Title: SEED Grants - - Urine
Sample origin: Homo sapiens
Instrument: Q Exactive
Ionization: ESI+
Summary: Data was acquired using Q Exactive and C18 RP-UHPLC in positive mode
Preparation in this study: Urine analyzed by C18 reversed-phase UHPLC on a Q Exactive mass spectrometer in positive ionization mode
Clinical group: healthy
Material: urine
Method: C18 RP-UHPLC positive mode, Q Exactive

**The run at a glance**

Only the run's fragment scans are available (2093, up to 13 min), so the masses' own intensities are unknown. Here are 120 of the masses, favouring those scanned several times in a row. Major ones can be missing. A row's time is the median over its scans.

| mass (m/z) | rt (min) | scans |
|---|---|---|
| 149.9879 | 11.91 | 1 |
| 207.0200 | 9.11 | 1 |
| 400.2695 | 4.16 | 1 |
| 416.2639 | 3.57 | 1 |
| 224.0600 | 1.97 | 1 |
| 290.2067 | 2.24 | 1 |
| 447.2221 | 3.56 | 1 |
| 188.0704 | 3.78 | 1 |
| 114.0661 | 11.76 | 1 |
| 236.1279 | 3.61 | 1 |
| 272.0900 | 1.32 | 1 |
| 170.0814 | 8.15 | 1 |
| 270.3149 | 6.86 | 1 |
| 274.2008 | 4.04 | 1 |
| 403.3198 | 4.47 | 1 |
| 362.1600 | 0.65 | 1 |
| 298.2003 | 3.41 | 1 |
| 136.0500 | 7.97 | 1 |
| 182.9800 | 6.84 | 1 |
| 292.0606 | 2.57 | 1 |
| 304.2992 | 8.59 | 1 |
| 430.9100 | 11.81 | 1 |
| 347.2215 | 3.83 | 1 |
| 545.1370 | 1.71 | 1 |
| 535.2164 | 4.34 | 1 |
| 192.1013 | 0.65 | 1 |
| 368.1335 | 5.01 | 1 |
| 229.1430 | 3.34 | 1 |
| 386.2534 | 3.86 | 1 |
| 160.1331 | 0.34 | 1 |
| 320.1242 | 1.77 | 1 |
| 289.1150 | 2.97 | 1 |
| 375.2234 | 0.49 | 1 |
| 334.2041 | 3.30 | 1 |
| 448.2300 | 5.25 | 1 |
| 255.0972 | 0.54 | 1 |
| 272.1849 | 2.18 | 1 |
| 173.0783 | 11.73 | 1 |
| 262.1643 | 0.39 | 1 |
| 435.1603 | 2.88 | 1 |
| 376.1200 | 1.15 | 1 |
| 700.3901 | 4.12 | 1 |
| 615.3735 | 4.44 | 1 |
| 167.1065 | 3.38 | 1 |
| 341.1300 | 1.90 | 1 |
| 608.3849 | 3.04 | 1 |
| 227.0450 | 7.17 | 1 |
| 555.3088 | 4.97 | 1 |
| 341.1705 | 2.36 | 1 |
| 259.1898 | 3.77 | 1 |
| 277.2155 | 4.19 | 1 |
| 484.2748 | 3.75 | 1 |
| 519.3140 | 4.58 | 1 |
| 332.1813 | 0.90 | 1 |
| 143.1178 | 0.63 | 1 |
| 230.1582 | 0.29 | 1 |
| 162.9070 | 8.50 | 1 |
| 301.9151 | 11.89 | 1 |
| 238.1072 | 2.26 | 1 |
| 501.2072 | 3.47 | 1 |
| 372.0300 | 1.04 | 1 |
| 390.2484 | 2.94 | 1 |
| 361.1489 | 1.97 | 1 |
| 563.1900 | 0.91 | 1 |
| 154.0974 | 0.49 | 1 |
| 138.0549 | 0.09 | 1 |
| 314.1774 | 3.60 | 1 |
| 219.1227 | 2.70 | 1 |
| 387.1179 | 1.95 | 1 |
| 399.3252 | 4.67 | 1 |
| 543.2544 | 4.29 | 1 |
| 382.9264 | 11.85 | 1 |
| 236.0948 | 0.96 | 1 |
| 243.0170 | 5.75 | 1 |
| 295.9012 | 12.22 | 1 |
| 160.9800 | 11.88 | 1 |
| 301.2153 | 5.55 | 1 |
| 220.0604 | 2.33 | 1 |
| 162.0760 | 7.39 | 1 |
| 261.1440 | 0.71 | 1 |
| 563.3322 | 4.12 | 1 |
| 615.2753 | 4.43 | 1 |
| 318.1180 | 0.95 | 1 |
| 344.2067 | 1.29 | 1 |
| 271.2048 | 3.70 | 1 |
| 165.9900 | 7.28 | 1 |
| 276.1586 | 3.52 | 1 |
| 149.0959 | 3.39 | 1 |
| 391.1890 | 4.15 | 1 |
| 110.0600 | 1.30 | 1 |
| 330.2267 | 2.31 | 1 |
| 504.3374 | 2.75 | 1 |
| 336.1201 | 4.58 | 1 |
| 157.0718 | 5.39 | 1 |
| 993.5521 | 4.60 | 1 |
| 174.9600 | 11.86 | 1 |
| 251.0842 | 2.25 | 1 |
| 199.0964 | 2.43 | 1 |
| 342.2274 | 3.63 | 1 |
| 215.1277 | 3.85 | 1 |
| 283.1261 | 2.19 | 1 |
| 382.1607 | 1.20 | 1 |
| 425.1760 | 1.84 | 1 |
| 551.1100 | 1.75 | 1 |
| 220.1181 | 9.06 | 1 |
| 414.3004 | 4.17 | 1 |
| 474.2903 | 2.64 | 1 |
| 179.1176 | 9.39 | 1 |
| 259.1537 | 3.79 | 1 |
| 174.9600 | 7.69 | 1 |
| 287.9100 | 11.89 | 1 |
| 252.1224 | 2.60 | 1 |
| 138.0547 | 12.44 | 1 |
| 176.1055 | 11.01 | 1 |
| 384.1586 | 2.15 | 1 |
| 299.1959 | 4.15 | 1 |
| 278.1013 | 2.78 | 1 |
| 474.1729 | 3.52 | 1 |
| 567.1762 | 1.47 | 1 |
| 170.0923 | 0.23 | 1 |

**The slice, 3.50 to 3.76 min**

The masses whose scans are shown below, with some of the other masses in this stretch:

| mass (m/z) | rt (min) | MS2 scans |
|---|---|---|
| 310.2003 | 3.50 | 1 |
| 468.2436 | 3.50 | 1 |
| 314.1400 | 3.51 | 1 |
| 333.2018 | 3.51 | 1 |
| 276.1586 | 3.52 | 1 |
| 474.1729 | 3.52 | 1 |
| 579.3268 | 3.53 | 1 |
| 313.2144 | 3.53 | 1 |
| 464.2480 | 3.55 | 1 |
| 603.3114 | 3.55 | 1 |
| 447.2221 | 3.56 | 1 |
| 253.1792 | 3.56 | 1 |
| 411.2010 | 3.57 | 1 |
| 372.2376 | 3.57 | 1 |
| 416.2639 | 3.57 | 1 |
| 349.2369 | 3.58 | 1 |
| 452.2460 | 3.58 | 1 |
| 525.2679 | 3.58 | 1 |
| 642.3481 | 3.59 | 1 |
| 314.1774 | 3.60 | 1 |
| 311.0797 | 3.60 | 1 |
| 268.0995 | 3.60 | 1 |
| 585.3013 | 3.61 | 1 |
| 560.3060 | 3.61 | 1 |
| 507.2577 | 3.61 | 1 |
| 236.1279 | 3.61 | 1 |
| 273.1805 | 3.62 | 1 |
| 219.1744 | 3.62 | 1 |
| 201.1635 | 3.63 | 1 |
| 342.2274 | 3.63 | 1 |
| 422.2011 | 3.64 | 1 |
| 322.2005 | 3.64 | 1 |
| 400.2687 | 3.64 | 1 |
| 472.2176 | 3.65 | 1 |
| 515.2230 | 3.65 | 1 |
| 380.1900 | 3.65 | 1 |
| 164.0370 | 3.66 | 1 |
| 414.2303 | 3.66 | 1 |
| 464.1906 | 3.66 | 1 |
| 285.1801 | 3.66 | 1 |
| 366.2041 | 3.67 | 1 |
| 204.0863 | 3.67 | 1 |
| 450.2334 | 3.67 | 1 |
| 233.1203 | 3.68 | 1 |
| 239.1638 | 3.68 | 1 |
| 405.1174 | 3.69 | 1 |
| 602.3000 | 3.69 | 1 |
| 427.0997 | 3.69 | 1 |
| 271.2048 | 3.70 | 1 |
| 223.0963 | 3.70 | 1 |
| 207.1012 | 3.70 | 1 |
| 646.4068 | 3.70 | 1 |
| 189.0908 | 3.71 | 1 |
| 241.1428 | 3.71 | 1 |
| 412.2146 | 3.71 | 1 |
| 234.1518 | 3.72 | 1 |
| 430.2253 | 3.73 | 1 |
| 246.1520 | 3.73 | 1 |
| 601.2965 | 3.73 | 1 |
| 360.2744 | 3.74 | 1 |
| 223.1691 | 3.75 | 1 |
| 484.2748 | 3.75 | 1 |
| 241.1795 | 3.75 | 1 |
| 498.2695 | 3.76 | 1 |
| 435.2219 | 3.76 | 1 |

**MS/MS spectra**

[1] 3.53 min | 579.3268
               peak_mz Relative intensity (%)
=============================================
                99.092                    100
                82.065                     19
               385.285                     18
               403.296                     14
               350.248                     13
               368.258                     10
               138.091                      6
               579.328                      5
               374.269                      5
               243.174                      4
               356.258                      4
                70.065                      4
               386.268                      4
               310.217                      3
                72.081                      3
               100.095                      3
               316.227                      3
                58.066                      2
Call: Mass differences fit C6H8O6 to 403.296. Formula candidates: C30H47N2O9+ 0.75. Under C30H47N2O9+: fragment formulas: 403.296 C24H39N2O3+, 385.285 C24H37N2O2+, 374.269 C23H36NO3+, 368.258 C24H34NO2+, 356.258 C23H34NO2+, 350.248 C24H32NO+, 243.174 C17H23O+, 138.091 C8H12NO+, 99.092 C5H11N2+, 82.065 C5H8N+.

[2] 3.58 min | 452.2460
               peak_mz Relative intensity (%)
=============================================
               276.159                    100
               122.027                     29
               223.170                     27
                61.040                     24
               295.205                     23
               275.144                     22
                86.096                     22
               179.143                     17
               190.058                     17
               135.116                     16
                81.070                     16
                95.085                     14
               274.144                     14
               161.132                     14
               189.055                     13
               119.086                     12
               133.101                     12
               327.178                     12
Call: By mass alone: 161.132 C12H17+, 135.116 C10H15+, 133.101 C10H13+, 119.086 C9H11+, 95.085 C7H11+, 86.096 C5H12N+, 81.070 C6H9+. Commonly read as 86.096 (leucine or isoleucine immonium), though other structures fit.

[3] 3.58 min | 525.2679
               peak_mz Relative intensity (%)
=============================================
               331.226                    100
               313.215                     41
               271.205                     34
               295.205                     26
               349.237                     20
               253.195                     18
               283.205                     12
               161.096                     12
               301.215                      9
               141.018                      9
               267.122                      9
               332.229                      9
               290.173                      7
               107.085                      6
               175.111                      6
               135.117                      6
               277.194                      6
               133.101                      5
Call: C27H41O10+; most likely C27H40O10 as [M+H]+. No structure assigned. (p = 0.93). Class: Steroids and steroid derivatives.
Ranked candidates:
  17% CC12CC(=O)C3C(CCC4CC(OC5OC(C(=O)O)C(O)C(O)C5O)CCC43C)C1CCC2C(=O)CO as [M+H]+
  11% Cortolone-3-glucuronide, CC12CC(OC3OC(C(=O)O)C(O)C(O)C3O)CCC1CCC1C2C(=O)CC2(C)C1CCC2(O)C(O)CO as [M+H-H2O]+
  10% CC12CC(=O)C3C(CCC4CC(O)CCC43C)C1CCC2C(=O)COC1OC(C(=O)O)C(O)C(O)C1O as [M+H]+
  62% none of these
Peak formulas, by exact mass:
  349.237: C21H33O4+
  331.226: C21H31O3+
  313.215: C21H29O2+
  301.215: C20H29O2+
  295.205: C21H27O+
  283.205: C20H27O+
  277.194: C21H25+
  271.205: C19H27O+
  267.122: C14H19O5+
  253.195: C19H25+
  175.111: C12H15O+
  161.096: C11H13O+
  141.018: C6H5O4+
  135.117: C10H15+
  133.101: C10H13+
  107.085: C8H11+

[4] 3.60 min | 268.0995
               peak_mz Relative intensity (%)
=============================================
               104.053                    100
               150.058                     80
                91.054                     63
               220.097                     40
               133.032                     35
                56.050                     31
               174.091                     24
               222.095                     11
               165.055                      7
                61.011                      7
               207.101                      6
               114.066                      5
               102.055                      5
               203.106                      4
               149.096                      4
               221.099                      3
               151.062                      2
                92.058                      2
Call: [M+H]+ of C13H17NO3S; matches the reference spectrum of CSCCC(NC(=O)Cc1ccccc1)C(=O)O.
Peak formulas, by exact mass:
  222.095: C12H16NOS+ (loss of CH2O2)
  220.097: C12H14NO3+ (loss of CH4S)
  174.091: C11H12NO+ (loss of C2H6O2S)
  150.058: C5H12NO2S+ (*NC(CCSC)C(=O)O)
  133.032: C5H9O2S+ (*C(CCSC)C(=O)O)
  104.053: C4H10NS+
  102.055: C4H8NO2+
  91.054: C7H7+ benzyl/tropylium
  61.011: C2H5S+
  56.050: C3H6N+

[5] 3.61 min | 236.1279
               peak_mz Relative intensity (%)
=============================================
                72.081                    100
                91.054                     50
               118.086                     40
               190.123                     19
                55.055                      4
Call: C13H17NO3, [M+H]+, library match (level 2). SMILES C(C(=O)NC(C(=O)O)C(C)C)c1ccccc1.
Peak formulas, by exact mass:
  190.123: C12H16NO+ (loss of CH2O2)
  118.086: C5H12NO2+ (*NC(C(=O)O)C(C)C)
  91.054: C7H7+ benzyl/tropylium
  72.081: C4H10N+ valine immonium
  55.055: C4H7+

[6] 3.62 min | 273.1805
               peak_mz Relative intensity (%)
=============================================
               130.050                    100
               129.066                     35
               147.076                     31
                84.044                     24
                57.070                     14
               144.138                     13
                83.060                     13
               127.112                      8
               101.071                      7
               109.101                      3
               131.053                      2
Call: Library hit: CCCCCCCC(=O)NC(CCC(N)=O)C(=O)O; C13H24N2O4; [M+H]+.
Peak formulas, by exact mass:
  147.076: C5H11N2O3+ (*NC(CCC(N)=O)C(=O)O)
  144.138: C8H18NO+ (*NC(=O)CCCCCCC)
  130.050: C5H8NO3+ (*C(CCC(N)=O)C(=O)O)
  129.066: C5H9N2O2+
  127.112: C8H15O+ (*C(=O)CCCCCCC)
  109.101: C8H13+
  101.071: C4H9N2O+
  84.044: C4H6NO+
  83.060: C4H7N2+
  57.070: C4H9+ (*CCCC)

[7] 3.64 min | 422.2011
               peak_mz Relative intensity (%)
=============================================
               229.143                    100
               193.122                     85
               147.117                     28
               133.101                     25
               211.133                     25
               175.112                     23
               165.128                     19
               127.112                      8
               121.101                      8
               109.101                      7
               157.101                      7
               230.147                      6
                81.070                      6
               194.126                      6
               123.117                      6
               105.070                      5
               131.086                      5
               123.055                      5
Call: C18H32NO10+; most likely C18H28O10 as [M+NH4]+. No structure assigned. (p = 0.98).
Peak formulas, by exact mass:
  229.143: C12H21O4+
  211.133: C12H19O3+
  193.122: C12H17O2+
  175.112: C12H15O+
  165.128: C11H17O+
  157.101: C12H13+
  147.117: C11H15+
  133.101: C10H13+
  131.086: C10H11+
  127.112: C8H15O+
  123.117: C9H15+
  121.101: C9H13+
  109.101: C8H13+
  105.070: C8H9+
  81.070: C6H9+

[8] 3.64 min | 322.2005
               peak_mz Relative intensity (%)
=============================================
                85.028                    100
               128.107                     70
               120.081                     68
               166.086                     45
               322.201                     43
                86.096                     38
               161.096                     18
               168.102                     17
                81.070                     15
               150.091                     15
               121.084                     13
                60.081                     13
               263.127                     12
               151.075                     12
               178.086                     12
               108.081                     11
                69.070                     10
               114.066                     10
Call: Ion formula C18H28NO4+; adduct and structure open. (p = 0.98).
Peak formulas, by exact mass:
  322.201: precursor
  263.127: C15H19O4+ (loss of C3H9N)
  178.086: C10H12NO2+
  168.102: C9H14NO2+
  166.086: C9H12NO2+
  161.096: C11H13O+
  151.075: C9H11O2+
  150.091: C9H12NO+
  128.107: C7H14NO+
  120.081: C8H10N+
  108.081: C7H10N+
  86.096: C5H12N+
  85.028: C4H5O2+
  81.070: C6H9+
  69.070: C5H9+
  60.081: C3H10N+

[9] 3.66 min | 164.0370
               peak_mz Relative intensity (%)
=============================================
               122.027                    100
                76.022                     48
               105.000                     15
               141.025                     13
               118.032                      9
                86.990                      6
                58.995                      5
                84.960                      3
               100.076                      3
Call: [M+H]+ of N-acetyl-l-cysteine (C5H9NO3S); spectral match. CC(=O)NC(CS)C(=O)O. Belongs to Carboxylic acids and derivatives.
Peak formulas, by exact mass:
  122.027: C3H8NO2S+ (loss of C2H2O)
  118.032: C4H8NOS+ (loss of CH2O2)
  105.000: C3H5O2S+ (loss of C2H5NO)
  86.990: C3H3OS+ (loss of C2H7NO2)
  76.022: C2H6NS+ (loss of C3H4O3)
  58.995: C2H3S+

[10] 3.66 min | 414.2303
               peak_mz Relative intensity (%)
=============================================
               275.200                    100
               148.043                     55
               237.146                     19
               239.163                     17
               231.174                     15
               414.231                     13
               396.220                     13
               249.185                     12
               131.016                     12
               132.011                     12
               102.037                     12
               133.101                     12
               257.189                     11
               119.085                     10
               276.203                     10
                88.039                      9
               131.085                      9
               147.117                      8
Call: C21H36NO5S+; most likely C21H35NO5S as [M+H]+. No structure assigned. (p = 0.90).
Peak formulas, by exact mass:
  414.231: precursor
  396.220: C21H34NO4S+ (loss of H2O)
  275.200: C18H27O2+
  257.189: C18H25O+
  249.185: C16H25O2+
  231.174: C16H23O+
  148.043: C5H10NO2S+
  147.117: C11H15+
  133.101: C10H13+
  132.011: C4H6NO2S+
  131.085: C10H11+
  131.016: C5H7O2S+
  119.085: C9H11+
  102.037: C4H8NS+
  88.039: C3H6NO2+

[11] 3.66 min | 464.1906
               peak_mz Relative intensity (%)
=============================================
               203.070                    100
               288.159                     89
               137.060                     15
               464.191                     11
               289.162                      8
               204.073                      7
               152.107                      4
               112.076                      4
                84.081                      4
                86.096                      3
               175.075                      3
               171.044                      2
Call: C23H30NO9+; most likely C23H29NO9 as [M+H]+. No structure assigned. (p = 0.99). Class: Organooxygen compounds.
Ranked candidates for C23H29NO9 [M+H]+:
  21% COc1cc(C=CC=CC(=O)N2CCCCC2)ccc1OC1OC(C(=O)O)C(O)C(O)C1O (in silico)
  3% COc1ccc(C=CC=CC(=O)N2CCCCC2)cc1OC1OC(C(=O)O)C(O)C(O)C1O (in silico)
  76% none of these
Peak formulas, by exact mass:
  464.191: precursor
  288.159: C17H22NO3+
  203.070: C12H11O3+
  152.107: C9H14NO+
  137.060: C8H9O2+
  112.076: C6H10NO+

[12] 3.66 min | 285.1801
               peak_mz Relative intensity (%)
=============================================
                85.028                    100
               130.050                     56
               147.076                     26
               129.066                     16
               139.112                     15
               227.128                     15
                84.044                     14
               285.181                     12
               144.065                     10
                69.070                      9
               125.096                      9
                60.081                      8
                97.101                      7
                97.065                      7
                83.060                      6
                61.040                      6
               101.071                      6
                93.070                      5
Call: Ion formula C14H25N2O4+; adduct and structure open. (p = 0.95).
Peak formulas, by exact mass:
  285.181: precursor
  227.128: C12H19O4+ (loss of C2H6N2)
  147.076: C5H11N2O3+
  144.065: C6H10NO3+
  139.112: C9H15O+
  130.050: C5H8NO3+
  129.066: C5H9N2O2+
  125.096: C8H13O+
  101.071: C4H9N2O+
  97.101: C7H13+
  97.065: C6H9O+
  93.070: C7H9+
  85.028: C4H5O2+
  84.044: C4H6NO+
  83.060: C4H7N2+
  69.070: C5H9+
  60.081: C3H10N+

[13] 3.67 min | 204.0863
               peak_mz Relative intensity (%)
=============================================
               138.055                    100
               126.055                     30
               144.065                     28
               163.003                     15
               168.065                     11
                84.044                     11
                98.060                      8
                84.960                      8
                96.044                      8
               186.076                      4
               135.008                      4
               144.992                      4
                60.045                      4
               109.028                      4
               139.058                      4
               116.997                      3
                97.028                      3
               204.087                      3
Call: Ion formula C8H14NO5+; adduct and structure open. (p = 1.00).
Peak formulas, by exact mass:
  204.087: precursor
  186.076: C8H12NO4+ (loss of H2O)
  168.065: C8H10NO3+ (loss of 2 H2O)
  144.065: C6H10NO3+ (loss of C2H4O2)
  138.055: C7H8NO2+
  126.055: C6H8NO2+ (loss of C2H6O3)
  98.060: C5H8NO+
  96.044: C5H6NO+
  84.044: C4H6NO+

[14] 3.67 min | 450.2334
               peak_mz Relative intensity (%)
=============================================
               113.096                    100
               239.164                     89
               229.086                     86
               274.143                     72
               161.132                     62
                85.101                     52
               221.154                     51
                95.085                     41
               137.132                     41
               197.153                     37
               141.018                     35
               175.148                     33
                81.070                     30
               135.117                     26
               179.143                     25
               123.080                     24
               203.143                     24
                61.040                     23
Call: C20H36NO10+; most likely C20H32O10 as [M+NH4]+. No structure assigned. (p = 0.90).
Peak formulas, by exact mass:
  239.164: C14H23O3+
  229.086: C14H13O3+
  221.154: C14H21O2+
  203.143: C14H19O+
  197.153: C12H21O2+
  179.143: C12H19O+
  175.148: C13H19+
  161.132: C12H17+
  141.018: C6H5O4+
  137.132: C10H17+
  135.117: C10H15+
  123.080: C8H11O+
  113.096: C7H13O+
  95.085: C7H11+
  85.101: C6H13+
  81.070: C6H9+

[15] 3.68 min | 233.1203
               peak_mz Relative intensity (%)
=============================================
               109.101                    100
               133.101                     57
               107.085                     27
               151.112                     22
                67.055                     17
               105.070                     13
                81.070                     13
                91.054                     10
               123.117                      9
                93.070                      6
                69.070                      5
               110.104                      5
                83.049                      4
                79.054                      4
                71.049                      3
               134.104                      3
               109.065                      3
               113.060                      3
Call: Formula candidates: C11H21O3S+ 0.77. Under C11H21O3S+: assigned product ions: 151.112 C10H15O+, 133.101 C10H13+, 123.117 C9H15+, 109.101 C8H13+, 107.085 C8H11+, 105.070 C8H9+, 93.070 C7H9+, 91.054 C7H7+, 81.070 C6H9+, 69.070 C5H9+, 67.055 C5H7+.

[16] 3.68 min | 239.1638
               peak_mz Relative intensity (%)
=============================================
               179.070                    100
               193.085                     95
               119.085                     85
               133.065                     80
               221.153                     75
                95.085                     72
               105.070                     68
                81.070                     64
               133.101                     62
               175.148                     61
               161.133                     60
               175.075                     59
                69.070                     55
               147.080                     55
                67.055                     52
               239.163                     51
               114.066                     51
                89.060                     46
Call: Mass differences fit H2O to 221.153, CH2O2 + H2O to 175.148. By mass alone: 161.133 C12H17+, 133.101 C10H13+, 119.085 C9H11+, 105.070 C8H9+, 95.085 C7H11+, 89.060 C4H9O2+, 81.070 C6H9+, 69.070 C5H9+, 67.055 C5H7+. Commonly read as 89.060 (polyethylene glycol unit), though other structures fit.

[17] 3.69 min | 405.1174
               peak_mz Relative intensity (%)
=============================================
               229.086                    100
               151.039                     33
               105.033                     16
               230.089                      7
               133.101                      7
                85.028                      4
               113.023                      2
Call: C20H21O9+; most likely C20H20O9 as [M+H]+. No structure assigned. (p = 0.99).
Ranked candidates for C20H20O9 [M+H]+:
  20% COc1ccc(C(=O)c2ccccc2)c(OC2OC(C(=O)O)C(O)C(O)C2O)c1 (in silico)
  80% none of these
Peak formulas, by exact mass:
  229.086: C14H13O3+
  151.039: C8H7O3+
  133.101: C10H13+
  105.033: C7H5O+
  85.028: C4H5O2+

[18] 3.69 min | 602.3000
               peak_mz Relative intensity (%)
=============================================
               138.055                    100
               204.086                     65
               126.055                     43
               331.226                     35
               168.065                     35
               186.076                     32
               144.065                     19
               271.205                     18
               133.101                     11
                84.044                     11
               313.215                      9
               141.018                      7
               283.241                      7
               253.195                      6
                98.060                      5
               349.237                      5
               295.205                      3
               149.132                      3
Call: Best ion formula, uncertain: C29H48NO10S+. (p = 0.61).
Peak formulas, by exact mass:
  349.237: C21H33O4+
  331.226: C21H31O3+
  313.215: C21H29O2+
  283.241: C21H31+
  271.205: C19H27O+
  253.195: C19H25+
  204.086: C8H14NO5+
  186.076: C8H12NO4+
  168.065: C8H10NO3+
  144.065: C6H10NO3+
  141.018: C6H5O4+
  138.055: C7H8NO2+
  133.101: C10H13+
  126.055: C6H8NO2+
  98.060: C5H8NO+
  84.044: C4H6NO+

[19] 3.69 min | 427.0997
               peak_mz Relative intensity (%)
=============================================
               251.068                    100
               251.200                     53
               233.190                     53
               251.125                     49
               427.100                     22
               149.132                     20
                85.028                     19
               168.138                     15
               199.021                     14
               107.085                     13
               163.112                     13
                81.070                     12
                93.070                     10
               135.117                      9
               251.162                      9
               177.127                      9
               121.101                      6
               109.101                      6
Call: Appears at about the same time as scan 17, and the two masses fit one molecule, C20H20O9, as [M+H]+ there and [M+Na]+ here. That would make the ion C20H20NaO9+.

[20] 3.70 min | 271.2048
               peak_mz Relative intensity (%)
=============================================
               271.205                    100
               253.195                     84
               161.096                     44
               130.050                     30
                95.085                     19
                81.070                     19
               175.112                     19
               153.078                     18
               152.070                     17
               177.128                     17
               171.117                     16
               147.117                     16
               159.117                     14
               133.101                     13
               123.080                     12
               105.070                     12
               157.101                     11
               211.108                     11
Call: Ion formula C19H27O+; adduct and structure open. (p = 0.98).
Peak formulas, by exact mass:
  271.205: precursor
  253.195: C19H25+ (loss of H2O)
  177.128: C12H17O+ (loss of C7H10)
  175.112: C12H15O+ (loss of C7H12)
  171.117: C13H15+
  161.096: C11H13O+
  159.117: C12H15+
  157.101: C12H13+
  147.117: C11H15+
  133.101: C10H13+
  123.080: C8H11O+
  105.070: C8H9+
  95.085: C7H11+
  81.070: C6H9+

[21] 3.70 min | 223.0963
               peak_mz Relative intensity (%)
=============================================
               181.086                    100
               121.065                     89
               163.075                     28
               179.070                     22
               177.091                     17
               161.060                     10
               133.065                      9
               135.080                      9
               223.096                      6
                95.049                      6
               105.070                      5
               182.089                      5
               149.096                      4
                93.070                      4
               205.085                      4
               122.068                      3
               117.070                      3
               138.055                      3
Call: Ion formula C12H15O4+; adduct and structure open. (p = 1.00).
Peak formulas, by exact mass:
  223.096: precursor
  181.086: C10H13O3+ (loss of C2H2O)
  179.070: C10H11O3+ (loss of C2H4O)
  177.091: C11H13O2+ (loss of CH2O2)
  163.075: C10H11O2+ (loss of C2H4O2)
  161.060: C10H9O2+ (loss of C2H6O2)
  135.080: C9H11O+ (loss of C3H4O3)
  133.065: C9H9O+ (loss of C3H6O3)
  121.065: C8H9O+
  105.070: C8H9+
  95.049: C6H7O+

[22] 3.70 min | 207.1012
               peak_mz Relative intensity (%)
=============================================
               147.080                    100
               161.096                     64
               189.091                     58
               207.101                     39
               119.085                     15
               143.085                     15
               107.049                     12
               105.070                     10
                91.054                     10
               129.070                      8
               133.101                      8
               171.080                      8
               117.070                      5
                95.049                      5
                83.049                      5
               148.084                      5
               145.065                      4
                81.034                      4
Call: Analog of 7,8-dihydroxy-3,5,7-trimethyl-8H-isochromen-6-one (CC1=CC2=C(C)C(=O)C(C)(O)C(O)C2=CO1); mass difference -15.9949, -O. Formula C12H14O3, [M+H]+. The link is tentative.
Peak formulas, by exact mass:
  207.101: precursor
  189.091: C12H13O2+ (loss of H2O)
  161.096: C11H13O+ (loss of CH2O2)
  147.080: C10H11O+ (loss of C2H4O2)
  145.065: C10H9O+ (loss of C2H6O2)
  143.085: C11H11+ (loss of CH2O2 + H2O)
  133.101: C10H13+ (loss of C2H2O3)
  129.070: C10H9+ (loss of C2H6O3)
  119.085: C9H11+ (loss of C3H4O3)
  117.070: C9H9+ (loss of C3H6O3)
  107.049: C7H7O+
  105.070: C8H9+
  95.049: C6H7O+
  91.054: C7H7+

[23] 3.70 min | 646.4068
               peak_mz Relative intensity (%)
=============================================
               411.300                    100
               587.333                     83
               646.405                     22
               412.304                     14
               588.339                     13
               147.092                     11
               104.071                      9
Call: Mass differences fit C3H9N to 587.333. By mass alone: 147.092 C9H11N2+, 104.071 C4H10NO2+.

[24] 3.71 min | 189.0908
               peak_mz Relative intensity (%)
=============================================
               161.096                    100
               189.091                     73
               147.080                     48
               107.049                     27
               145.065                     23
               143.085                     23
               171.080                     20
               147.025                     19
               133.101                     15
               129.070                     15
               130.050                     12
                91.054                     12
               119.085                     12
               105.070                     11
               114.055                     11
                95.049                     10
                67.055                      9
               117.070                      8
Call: Comes out with scan 22, and together they fit one molecule, C12H14O3, as [M+H]+ there and [M+H-H2O]+ here. So this ion is probably C12H13O2+.
Peak formulas, by exact mass:
  189.091: precursor
  171.080: C12H11O+ (loss of H2O)
  161.096: C11H13O+ (loss of CO)
  147.080: C10H11O+ (loss of C2H2O)
  145.065: C10H9O+ (loss of C2H4O)
  143.085: C11H11+ (loss of CH2O2)
  133.101: C10H13+ (loss of C2O2)
  129.070: C10H9+ (loss of C2H4O2)
  119.085: C9H11+ (loss of C3H2O2)
  117.070: C9H9+ (loss of C3H4O2)
  107.049: C7H7O+ (loss of C5H6O)
  105.070: C8H9+ (loss of C4H4O2)
  95.049: C6H7O+ (loss of C6H6O)
  91.054: C7H7+ (loss of C5H6O2)
  67.055: C5H7+

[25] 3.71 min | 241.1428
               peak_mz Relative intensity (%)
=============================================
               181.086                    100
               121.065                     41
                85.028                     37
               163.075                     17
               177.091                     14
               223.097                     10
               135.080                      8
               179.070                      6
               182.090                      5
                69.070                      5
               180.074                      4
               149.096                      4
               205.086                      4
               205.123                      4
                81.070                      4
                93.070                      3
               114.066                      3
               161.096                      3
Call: C13H21O4+; most likely C13H20O4 as [M+H]+. No structure assigned. (p = 0.77).
Peak formulas, by exact mass:
  205.123: C13H17O2+ (loss of 2 H2O)
  181.086: C10H13O3+ (loss of C3H8O)
  179.070: C10H11O3+
  177.091: C11H13O2+
  163.075: C10H11O2+
  149.096: C10H13O+ (loss of C3H8O3)
  135.080: C9H11O+
  121.065: C8H9O+
  85.028: C4H5O2+
  69.070: C5H9+

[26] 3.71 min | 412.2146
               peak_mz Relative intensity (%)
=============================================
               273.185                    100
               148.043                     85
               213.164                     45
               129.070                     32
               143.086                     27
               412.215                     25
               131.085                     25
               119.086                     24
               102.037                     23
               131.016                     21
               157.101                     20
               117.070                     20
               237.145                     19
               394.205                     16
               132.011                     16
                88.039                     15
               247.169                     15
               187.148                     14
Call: Ion formula C21H34NO5S+; adduct and structure open. (p = 0.99).
Peak formulas, by exact mass:
  412.215: precursor
  394.205: C21H32NO4S+ (loss of H2O)
  273.185: C18H25O2+
  247.169: C16H23O2+
  213.164: C16H21+
  187.148: C14H19+
  157.101: C12H13+
  148.043: C5H10NO2S+
  143.086: C11H11+
  132.011: C4H6NO2S+
  131.085: C10H11+
  131.016: C5H7O2S+
  129.070: C10H9+
  119.086: C9H11+
  117.070: C9H9+
  102.037: C4H8NS+
  88.039: C3H6NO2+

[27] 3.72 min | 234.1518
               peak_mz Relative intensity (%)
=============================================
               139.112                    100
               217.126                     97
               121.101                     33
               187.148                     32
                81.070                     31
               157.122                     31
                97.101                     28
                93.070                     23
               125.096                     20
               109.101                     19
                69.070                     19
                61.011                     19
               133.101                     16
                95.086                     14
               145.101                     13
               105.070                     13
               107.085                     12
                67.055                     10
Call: Best ion formula, uncertain: C11H24NO2S+. (p = 0.56).
Peak formulas, by exact mass:
  217.126: C11H21O2S+ (loss of NH3)
  157.122: C9H17O2+ (loss of C2H7NS)
  139.112: C9H15O+
  133.101: C10H13+
  125.096: C8H13O+
  121.101: C9H13+
  109.101: C8H13+
  107.085: C8H11+
  105.070: C8H9+
  97.101: C7H13+
  95.086: C7H11+
  93.070: C7H9+
  81.070: C6H9+
  69.070: C5H9+
  67.055: C5H7+
  61.011: C2H5S+

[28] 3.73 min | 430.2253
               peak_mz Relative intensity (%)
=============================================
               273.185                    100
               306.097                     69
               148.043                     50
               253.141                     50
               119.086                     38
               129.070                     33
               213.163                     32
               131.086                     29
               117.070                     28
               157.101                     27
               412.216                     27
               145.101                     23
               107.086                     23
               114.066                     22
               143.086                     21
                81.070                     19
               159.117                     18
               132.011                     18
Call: Best ion formula, uncertain: C21H36NO6S+. (p = 0.71).
Peak formulas, by exact mass:
  412.216: C21H34NO5S+ (loss of H2O)
  273.185: C18H25O2+
  213.163: C16H21+
  159.117: C12H15+
  157.101: C12H13+
  148.043: C5H10NO2S+
  145.101: C11H13+
  143.086: C11H11+
  132.011: C4H6NO2S+
  131.086: C10H11+
  129.070: C10H9+
  119.086: C9H11+
  117.070: C9H9+
  107.086: C8H11+
  81.070: C6H9+

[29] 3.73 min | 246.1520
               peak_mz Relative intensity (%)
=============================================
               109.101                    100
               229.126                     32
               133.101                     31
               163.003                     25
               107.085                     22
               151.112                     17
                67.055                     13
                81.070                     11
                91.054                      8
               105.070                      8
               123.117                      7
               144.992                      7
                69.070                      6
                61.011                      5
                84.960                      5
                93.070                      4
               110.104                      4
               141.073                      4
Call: C12H24NO2S+; most likely C12H20O2S as [M+NH4]+. No structure assigned. (p = 0.77).
Peak formulas, by exact mass:
  229.126: C12H21O2S+ (loss of NH3)
  151.112: C10H15O+
  133.101: C10H13+
  123.117: C9H15+
  109.101: C8H13+
  107.085: C8H11+
  105.070: C8H9+
  93.070: C7H9+
  91.054: C7H7+
  81.070: C6H9+
  69.070: C5H9+
  67.055: C5H7+
  61.011: C2H5S+

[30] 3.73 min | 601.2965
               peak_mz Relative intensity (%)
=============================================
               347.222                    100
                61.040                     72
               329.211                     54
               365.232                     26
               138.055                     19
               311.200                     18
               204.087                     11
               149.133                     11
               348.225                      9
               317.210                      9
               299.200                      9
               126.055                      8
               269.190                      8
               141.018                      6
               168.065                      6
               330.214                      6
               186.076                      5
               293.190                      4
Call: By mass alone: 149.133 C11H17+, 138.055 C7H8NO2+, 126.055 C6H8NO2+. Formula candidates: C28H45N2O12+ 0.27.

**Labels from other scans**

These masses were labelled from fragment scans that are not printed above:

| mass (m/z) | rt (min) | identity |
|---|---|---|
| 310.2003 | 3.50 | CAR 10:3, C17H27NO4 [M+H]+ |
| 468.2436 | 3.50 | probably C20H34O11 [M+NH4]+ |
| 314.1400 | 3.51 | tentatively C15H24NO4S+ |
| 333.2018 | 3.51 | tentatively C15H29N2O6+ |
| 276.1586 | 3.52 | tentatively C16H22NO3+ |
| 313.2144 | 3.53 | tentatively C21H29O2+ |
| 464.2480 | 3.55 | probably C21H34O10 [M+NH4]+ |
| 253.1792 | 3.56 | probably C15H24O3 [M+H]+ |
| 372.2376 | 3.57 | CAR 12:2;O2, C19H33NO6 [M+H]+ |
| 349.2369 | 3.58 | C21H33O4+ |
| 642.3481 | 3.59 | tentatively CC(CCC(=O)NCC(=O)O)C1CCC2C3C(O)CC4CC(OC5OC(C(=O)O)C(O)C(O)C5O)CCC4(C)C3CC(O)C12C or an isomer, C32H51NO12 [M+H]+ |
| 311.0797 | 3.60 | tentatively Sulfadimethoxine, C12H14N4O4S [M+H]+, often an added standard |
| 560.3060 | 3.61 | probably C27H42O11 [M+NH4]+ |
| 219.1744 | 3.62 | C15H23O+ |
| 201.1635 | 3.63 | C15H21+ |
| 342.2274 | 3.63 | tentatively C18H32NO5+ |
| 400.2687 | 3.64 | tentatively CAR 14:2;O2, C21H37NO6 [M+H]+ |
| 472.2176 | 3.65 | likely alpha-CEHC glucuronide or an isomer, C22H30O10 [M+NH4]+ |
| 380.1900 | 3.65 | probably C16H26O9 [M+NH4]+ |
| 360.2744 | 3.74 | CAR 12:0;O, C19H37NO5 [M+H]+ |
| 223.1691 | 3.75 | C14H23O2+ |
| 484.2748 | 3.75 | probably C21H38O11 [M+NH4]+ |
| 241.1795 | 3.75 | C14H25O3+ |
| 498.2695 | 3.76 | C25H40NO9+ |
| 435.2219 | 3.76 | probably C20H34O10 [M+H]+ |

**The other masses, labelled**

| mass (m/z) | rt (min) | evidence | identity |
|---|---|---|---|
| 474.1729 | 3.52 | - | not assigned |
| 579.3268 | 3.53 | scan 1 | not assigned |
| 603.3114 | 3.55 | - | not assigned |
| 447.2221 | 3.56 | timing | probably [M+H]+ of the molecule that gives 464.2480 (C21H34O10) |
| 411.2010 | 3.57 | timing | probably [M+H-2H2O]+ of the molecule that gives 464.2480 (C21H34O10) |
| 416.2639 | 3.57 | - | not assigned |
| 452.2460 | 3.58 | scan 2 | not assigned |
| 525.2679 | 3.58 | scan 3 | probably C27H40O10 [M+H]+ |
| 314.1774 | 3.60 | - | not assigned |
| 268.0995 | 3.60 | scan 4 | putatively CSCCC(NC(=O)Cc1ccccc1)C(=O)O, C13H17NO3S [M+H]+ |
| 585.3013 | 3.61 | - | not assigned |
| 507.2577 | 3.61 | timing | probably [M+H-H2O]+ of the molecule that gives 525.2679 (C27H40O10) |
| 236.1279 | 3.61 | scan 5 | putatively CC(C)C(NC(=O)Cc1ccccc1)C(=O)O, C13H17NO3 [M+H]+ |
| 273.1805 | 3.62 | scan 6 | putatively CCCCCCCC(=O)NC(CCC(N)=O)C(=O)O, C13H24N2O4 [M+H]+ |
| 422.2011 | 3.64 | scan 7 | probably C18H28O10 [M+NH4]+ |
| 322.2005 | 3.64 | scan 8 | C18H28NO4+ |
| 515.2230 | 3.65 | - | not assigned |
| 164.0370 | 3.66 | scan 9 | putatively N-acetyl-l-cysteine, C5H9NO3S [M+H]+ |
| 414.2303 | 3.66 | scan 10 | probably C21H35NO5S [M+H]+ |
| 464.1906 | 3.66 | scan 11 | probably C23H29NO9 [M+H]+ |
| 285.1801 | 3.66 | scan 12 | C14H25N2O4+ |
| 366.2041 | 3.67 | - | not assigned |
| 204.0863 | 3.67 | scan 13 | C8H14NO5+ |
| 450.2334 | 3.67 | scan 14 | probably C20H32O10 [M+NH4]+ |
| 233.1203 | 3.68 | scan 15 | not assigned |
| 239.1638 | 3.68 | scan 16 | not assigned |
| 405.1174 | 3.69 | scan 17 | probably C20H20O9 [M+H]+ |
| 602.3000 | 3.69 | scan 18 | tentatively C29H48NO10S+ |
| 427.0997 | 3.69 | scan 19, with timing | probably [M+Na]+ of the molecule that gives 405.1174 (C20H20O9) |
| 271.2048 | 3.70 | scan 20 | C19H27O+ |
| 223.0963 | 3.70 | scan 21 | C12H15O4+ |
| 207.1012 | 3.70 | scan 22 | probably C12H14O3 [M+H]+ |
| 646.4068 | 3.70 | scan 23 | not assigned |
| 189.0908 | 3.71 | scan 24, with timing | probably [M+H-H2O]+ of the molecule that gives 207.1012 (C12H14O3) |
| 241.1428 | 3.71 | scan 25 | probably C13H20O4 [M+H]+ |
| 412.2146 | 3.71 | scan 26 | C21H34NO5S+ |
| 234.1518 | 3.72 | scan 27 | tentatively C11H24NO2S+ |
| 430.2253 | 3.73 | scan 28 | tentatively C21H36NO6S+ |
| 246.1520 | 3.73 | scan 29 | probably C12H20O2S [M+NH4]+ |
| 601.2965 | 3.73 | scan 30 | not assigned |

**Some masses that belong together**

- At 3.55 min, 3 masses probably come from one molecule, C21H34O10: 464.2480 [M+NH4]+, 447.2221 [M+H]+ and 411.2010 [M+H-2H2O]+.
- At 3.58 min, 2 masses probably come from one molecule, C27H40O10: 525.2679 [M+H]+ and 507.2577 [M+H-H2O]+.
- At 3.69 min, 2 masses probably come from one molecule, C20H20O9: 405.1174 [M+H]+ and 427.0997 [M+Na]+.
- At 3.70 min, 2 masses probably come from one molecule, C12H14O3: 207.1012 [M+H]+ and 189.0908 [M+H-H2O]+.